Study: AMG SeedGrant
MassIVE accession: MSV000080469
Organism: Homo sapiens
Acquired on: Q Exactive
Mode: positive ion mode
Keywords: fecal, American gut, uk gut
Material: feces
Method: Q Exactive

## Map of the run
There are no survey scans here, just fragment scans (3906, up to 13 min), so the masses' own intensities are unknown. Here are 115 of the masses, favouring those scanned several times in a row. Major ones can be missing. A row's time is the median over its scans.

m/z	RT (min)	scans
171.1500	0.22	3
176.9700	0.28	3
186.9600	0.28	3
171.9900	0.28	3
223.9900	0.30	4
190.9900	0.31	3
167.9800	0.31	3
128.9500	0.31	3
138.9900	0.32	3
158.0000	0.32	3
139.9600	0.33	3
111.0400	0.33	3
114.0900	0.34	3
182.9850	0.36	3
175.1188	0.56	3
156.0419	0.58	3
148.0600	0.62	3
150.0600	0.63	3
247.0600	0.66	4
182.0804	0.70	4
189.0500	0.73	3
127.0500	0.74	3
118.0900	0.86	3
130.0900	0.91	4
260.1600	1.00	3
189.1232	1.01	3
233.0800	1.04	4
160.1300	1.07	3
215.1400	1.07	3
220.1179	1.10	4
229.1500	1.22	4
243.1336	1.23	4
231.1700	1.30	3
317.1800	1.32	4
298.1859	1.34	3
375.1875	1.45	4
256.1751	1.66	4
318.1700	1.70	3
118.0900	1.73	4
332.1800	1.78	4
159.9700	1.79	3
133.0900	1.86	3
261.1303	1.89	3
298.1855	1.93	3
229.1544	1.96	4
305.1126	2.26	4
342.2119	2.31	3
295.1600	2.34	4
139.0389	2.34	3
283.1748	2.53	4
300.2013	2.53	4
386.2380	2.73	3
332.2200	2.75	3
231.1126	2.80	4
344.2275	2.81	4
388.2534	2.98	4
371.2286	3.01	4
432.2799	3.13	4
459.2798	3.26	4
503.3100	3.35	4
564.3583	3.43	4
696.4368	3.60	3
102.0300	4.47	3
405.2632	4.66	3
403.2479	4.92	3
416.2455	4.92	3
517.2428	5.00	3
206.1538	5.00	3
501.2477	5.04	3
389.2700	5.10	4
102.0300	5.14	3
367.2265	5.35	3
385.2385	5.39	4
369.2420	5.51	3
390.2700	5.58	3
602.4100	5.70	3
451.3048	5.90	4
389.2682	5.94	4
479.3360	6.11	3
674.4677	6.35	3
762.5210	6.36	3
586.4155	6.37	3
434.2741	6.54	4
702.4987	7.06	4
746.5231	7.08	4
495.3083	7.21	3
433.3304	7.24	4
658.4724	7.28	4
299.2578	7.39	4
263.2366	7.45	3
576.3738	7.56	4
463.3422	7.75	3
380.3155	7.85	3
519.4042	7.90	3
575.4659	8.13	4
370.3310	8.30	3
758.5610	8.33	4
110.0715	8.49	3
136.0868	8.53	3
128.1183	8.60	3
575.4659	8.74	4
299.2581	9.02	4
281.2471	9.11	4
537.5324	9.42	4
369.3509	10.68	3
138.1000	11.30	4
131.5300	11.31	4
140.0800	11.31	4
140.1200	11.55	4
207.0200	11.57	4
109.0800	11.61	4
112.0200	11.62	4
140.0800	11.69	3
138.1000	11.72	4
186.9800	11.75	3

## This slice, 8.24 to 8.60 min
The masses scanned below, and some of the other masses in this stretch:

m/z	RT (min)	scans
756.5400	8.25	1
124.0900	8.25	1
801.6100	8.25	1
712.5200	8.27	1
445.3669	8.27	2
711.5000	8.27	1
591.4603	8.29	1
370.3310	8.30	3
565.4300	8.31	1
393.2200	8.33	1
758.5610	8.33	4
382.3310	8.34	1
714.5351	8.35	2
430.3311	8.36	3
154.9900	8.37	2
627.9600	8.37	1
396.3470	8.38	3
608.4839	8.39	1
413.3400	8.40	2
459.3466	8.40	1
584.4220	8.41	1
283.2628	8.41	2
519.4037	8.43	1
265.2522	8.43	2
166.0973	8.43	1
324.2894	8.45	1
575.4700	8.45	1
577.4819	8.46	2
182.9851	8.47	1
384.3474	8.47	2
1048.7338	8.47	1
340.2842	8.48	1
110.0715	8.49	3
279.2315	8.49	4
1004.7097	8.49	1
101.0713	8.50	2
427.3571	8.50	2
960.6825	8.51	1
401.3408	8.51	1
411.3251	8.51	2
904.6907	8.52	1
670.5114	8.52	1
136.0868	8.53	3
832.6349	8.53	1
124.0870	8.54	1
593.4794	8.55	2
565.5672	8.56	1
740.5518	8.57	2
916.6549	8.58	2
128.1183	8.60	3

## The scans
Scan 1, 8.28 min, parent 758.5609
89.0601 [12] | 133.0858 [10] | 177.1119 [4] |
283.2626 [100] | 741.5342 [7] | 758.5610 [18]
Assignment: Small ions: 133.0858 C6H13O3+, 89.0601 C4H9O2+.

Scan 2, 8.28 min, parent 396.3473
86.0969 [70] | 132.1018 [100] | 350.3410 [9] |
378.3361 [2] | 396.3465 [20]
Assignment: C24H45NO3, seen as [M+H]+: FA 18:1 amide of leucine. Double-bond position and branching are not determined.
Peak formulas, by exact mass: 86.0969: C5H12N+; 132.1018: C6H14NO2+; 350.3410: C23H44NO+ (CH2O2 lost); 396.3465: precursor

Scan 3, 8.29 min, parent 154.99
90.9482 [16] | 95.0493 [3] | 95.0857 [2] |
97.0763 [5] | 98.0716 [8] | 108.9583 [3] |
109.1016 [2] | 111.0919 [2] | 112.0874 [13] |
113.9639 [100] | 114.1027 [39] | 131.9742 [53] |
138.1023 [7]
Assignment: Reads as inorganic or metal-containing ion. Confidence 0.80.

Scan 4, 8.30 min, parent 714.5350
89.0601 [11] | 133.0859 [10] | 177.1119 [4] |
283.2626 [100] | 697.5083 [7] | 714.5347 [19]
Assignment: Small ions: 133.0859 C6H13O3+, 89.0601 C4H9O2+.

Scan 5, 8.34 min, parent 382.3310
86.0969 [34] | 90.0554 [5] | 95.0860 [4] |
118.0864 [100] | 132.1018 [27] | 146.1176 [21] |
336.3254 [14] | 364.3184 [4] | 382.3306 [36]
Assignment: [M+H]+ of C23H43NO3. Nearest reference: FA 18:1 amide of valine; the fit is partial. Double-bond position and branching are not determined.
Peak formulas, by exact mass: 95.0860: C7H11+; 118.0864: C5H12NO2+; 132.1018: C6H14NO2+; 336.3254: C22H42NO+ (CH2O2 lost); 382.3306: precursor

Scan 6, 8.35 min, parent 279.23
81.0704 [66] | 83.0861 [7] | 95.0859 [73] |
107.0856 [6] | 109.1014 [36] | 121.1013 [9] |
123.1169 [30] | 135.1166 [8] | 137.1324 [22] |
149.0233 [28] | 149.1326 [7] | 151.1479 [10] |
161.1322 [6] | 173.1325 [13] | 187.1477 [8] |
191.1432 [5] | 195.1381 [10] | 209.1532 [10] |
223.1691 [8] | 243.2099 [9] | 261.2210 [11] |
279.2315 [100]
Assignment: Small ions: 161.1322 C12H17+, 151.1479 C11H19+, 149.1326 C11H17+, 137.1324 C10H17+, 135.1166 C10H15+, 123.1169 C9H15+, 121.1013 C9H13+, 107.0856 C8H11+, 83.0861 C6H11+.

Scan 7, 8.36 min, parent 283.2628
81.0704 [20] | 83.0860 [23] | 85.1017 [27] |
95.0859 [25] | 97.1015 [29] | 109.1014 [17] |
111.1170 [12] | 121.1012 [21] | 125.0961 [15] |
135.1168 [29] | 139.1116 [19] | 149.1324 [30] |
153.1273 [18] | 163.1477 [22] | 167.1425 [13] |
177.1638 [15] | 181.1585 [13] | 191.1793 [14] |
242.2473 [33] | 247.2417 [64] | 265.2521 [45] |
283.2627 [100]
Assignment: Small ions: 153.1273 C10H17O+, 139.1116 C9H15O+, 125.0961 C8H13O+, 111.1170 C8H15+, 109.1014 C8H13+, 97.1015 C7H13+, 95.0859 C7H11+, 85.1017 C6H13+, 83.0860 C6H11+, 81.0704 C6H9+.

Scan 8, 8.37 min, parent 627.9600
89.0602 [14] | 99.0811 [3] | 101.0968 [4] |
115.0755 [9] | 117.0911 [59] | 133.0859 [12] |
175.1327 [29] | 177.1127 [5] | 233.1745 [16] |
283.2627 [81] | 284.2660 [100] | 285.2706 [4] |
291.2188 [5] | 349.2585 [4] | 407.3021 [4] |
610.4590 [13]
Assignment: Small ions: 133.0859 C6H13O3+, 117.0911 C6H13O2+, 115.0755 C6H11O2+, 89.0602 C4H9O2+.

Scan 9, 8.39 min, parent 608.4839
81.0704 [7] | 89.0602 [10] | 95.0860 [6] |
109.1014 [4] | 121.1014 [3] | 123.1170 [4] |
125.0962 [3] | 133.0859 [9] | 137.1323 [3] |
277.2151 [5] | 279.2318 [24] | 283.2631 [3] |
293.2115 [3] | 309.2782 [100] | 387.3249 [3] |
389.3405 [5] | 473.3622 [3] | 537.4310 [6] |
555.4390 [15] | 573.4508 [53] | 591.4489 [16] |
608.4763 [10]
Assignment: Small ions: 133.0859 C6H13O3+, 95.0860 C7H11+, 89.0602 C4H9O2+, 81.0704 C6H9+.

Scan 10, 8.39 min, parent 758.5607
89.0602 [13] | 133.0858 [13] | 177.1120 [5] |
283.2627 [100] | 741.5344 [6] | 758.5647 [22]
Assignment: Small ions: 133.0858 C6H13O3+, 89.0602 C4H9O2+.

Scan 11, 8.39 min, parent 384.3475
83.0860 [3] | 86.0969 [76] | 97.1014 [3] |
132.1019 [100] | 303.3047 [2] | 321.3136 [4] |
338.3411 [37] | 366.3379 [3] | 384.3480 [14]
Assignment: C23H45NO3, [M+H]+: CCCCCCCCCCCCCCCCC(=O)NC(CC(C)C)C(=O)O or an isomer (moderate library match). The spectrum does not place double bonds or branches.
Peak formulas, by exact mass: 83.0860: C6H11+; 86.0969: C5H12N+; 97.1014: C7H13+; 132.1019: C6H14NO2+; 384.3480: precursor

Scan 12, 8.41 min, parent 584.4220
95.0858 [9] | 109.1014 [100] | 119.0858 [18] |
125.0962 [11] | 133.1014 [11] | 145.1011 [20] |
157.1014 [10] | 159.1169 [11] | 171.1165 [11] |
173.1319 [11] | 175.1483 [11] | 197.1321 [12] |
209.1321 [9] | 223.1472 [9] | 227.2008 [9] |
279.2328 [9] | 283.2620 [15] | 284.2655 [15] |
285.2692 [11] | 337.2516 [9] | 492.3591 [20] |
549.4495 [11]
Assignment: Small ions: 173.1319 C13H17+, 171.1165 C13H15+, 159.1169 C12H15+, 157.1014 C12H13+, 145.1011 C11H13+, 133.1014 C10H13+, 125.0962 C8H13O+, 119.0858 C9H11+, 109.1014 C8H13+, 95.0858 C7H11+.

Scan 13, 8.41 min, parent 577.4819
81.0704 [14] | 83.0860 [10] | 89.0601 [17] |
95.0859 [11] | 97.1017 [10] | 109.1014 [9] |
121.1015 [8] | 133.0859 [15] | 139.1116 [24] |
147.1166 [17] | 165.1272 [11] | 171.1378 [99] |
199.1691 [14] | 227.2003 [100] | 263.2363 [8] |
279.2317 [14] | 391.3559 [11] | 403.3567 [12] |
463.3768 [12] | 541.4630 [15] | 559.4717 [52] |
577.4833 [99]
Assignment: Small ions: 171.1378 C10H19O2+, 165.1272 C11H17O+, 147.1166 C11H15+, 139.1116 C9H15O+, 133.0859 C6H13O3+, 121.1015 C9H13+, 109.1014 C8H13+, 97.1017 C7H13+, 95.0859 C7H11+, 89.0601 C4H9O2+, 83.0860 C6H11+, 81.0704 C6H9+.

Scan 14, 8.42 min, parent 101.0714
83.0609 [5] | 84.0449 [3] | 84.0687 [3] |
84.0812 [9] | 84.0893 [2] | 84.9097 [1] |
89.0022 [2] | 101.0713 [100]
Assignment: Small ions: 84.0449 C4H6NO+, 83.0609 C4H7N2+.

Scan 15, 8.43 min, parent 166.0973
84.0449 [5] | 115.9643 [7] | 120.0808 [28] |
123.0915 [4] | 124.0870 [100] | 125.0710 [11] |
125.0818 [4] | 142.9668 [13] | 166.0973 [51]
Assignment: Small ions: 125.0710 C6H9N2O+, 124.0870 C6H10N3+, 120.0808 C8H10N+, 84.0449 C4H6NO+.

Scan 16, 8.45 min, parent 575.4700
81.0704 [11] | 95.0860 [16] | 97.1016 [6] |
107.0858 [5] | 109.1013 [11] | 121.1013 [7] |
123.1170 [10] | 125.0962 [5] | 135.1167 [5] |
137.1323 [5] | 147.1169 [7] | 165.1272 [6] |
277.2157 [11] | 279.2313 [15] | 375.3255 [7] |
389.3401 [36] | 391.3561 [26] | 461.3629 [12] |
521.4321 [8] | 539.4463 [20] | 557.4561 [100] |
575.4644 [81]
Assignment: Small ions: 165.1272 C11H17O+, 147.1169 C11H15+, 135.1167 C10H15+, 123.1170 C9H15+, 121.1013 C9H13+, 109.1013 C8H13+, 97.1016 C7H13+, 95.0860 C7H11+, 81.0704 C6H9+.

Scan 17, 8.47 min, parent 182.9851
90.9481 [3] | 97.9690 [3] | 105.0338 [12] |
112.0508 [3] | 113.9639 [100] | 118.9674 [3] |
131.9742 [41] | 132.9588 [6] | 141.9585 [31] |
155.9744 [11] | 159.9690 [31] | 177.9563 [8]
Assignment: Reads as inorganic or metal-containing ion. Confidence 0.80.

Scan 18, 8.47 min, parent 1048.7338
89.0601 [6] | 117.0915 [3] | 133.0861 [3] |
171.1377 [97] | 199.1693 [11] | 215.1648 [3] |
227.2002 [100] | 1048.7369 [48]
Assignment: Small ions: 171.1377 C10H19O2+, 89.0601 C4H9O2+.

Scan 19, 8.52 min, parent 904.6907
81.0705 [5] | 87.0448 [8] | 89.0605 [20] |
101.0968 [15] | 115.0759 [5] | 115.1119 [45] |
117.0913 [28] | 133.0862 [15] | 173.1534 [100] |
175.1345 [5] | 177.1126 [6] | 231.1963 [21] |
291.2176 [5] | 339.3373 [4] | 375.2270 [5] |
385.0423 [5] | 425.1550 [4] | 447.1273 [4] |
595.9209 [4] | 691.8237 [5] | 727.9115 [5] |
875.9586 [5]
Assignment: Small ions: 173.1534 C10H21O2+, 133.0862 C6H13O3+, 117.0913 C6H13O2+, 115.1119 C7H15O+, 115.0759 C6H11O2+.

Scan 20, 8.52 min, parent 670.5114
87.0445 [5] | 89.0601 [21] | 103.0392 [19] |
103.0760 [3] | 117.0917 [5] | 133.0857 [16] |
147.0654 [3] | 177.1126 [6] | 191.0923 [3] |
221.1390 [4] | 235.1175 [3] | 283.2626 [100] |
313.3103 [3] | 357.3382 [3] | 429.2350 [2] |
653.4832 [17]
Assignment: Small ions: 133.0857 C6H13O3+, 103.0392 C4H7O3+, 89.0601 C4H9O2+.

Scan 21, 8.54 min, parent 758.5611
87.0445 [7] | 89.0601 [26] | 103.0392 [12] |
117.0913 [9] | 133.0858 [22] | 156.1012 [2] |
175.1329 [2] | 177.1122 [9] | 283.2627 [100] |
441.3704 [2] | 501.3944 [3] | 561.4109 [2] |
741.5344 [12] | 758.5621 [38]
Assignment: Small ions: 133.0858 C6H13O3+, 117.0913 C6H13O2+, 103.0392 C4H7O3+, 89.0601 C4H9O2+, 87.0445 C4H7O2+.

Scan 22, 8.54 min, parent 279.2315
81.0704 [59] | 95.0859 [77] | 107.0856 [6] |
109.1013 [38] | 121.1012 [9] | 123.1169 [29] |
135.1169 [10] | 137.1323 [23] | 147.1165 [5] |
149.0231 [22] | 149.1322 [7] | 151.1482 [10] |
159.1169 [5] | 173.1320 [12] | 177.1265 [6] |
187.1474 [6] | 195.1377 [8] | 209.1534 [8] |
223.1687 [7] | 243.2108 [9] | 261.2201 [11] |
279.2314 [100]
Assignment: Small ions: 151.1482 C11H19+, 149.1322 C11H17+, 147.1165 C11H15+, 137.1323 C10H17+, 135.1169 C10H15+, 123.1169 C9H15+, 121.1012 C9H13+, 109.1013 C8H13+, 107.0856 C8H11+, 95.0859 C7H11+, 81.0704 C6H9+.

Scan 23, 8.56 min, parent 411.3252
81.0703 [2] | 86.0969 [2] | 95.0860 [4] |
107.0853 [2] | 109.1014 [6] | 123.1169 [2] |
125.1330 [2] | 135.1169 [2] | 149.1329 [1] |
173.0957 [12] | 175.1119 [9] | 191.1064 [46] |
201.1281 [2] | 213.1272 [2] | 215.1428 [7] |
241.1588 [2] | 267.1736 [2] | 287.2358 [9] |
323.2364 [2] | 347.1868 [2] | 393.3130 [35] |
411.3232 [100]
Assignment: Small ions: 109.1014 C8H13+, 95.0860 C7H11+.

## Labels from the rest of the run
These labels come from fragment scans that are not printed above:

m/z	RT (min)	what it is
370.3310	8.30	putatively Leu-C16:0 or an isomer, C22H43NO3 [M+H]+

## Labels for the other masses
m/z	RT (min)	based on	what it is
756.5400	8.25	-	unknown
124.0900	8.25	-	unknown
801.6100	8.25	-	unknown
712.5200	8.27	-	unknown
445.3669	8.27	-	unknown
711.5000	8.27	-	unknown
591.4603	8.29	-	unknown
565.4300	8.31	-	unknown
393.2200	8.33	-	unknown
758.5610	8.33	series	likely a PEG-type polymer or detergent, one of a series with steps of C2H4O
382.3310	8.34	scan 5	tentatively FA 18:1 amide of valine or an isomer, C23H43NO3 [M+H]+
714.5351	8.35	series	likely a PEG-type polymer or detergent, one of a series with steps of C2H4O
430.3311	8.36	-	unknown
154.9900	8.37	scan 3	probably an inorganic or metal-containing ion
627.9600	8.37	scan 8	unknown
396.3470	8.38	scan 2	putatively FA 18:1 amide of leucine, C24H45NO3 [M+H]+
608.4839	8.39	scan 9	unknown
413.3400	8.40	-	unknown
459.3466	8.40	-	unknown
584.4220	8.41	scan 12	unknown
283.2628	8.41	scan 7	unknown
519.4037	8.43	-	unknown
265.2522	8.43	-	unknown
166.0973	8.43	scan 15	unknown
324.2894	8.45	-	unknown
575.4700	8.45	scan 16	unknown
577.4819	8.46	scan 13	unknown
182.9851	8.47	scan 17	probably an inorganic or metal-containing ion
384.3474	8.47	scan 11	tentatively CCCCCCCCCCCCCCCCC(=O)NC(CC(C)C)C(=O)O or an isomer, C23H45NO3 [M+H]+
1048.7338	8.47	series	likely a PEG-type polymer or detergent, one of a series with steps of C2H4O
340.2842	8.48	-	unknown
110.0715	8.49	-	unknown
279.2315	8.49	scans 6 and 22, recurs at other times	unknown (perhaps background, or a peak's tail)
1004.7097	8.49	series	likely a PEG-type polymer or detergent, one of a series with steps of C2H4O
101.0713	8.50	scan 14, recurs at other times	unknown (perhaps background, or a peak's tail)
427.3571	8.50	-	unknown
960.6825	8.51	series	likely a PEG-type polymer or detergent, one of a series with steps of C2H4O
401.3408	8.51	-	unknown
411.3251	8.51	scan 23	unknown
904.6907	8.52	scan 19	unknown
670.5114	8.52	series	likely a PEG-type polymer or detergent, one of a series with steps of C2H4O
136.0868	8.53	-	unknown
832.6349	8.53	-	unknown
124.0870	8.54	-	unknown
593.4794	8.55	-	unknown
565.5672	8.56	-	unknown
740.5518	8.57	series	likely a PEG-type polymer or detergent, one of a series with steps of C2H4O
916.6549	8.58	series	likely a PEG-type polymer or detergent, one of a series with steps of C2H4O
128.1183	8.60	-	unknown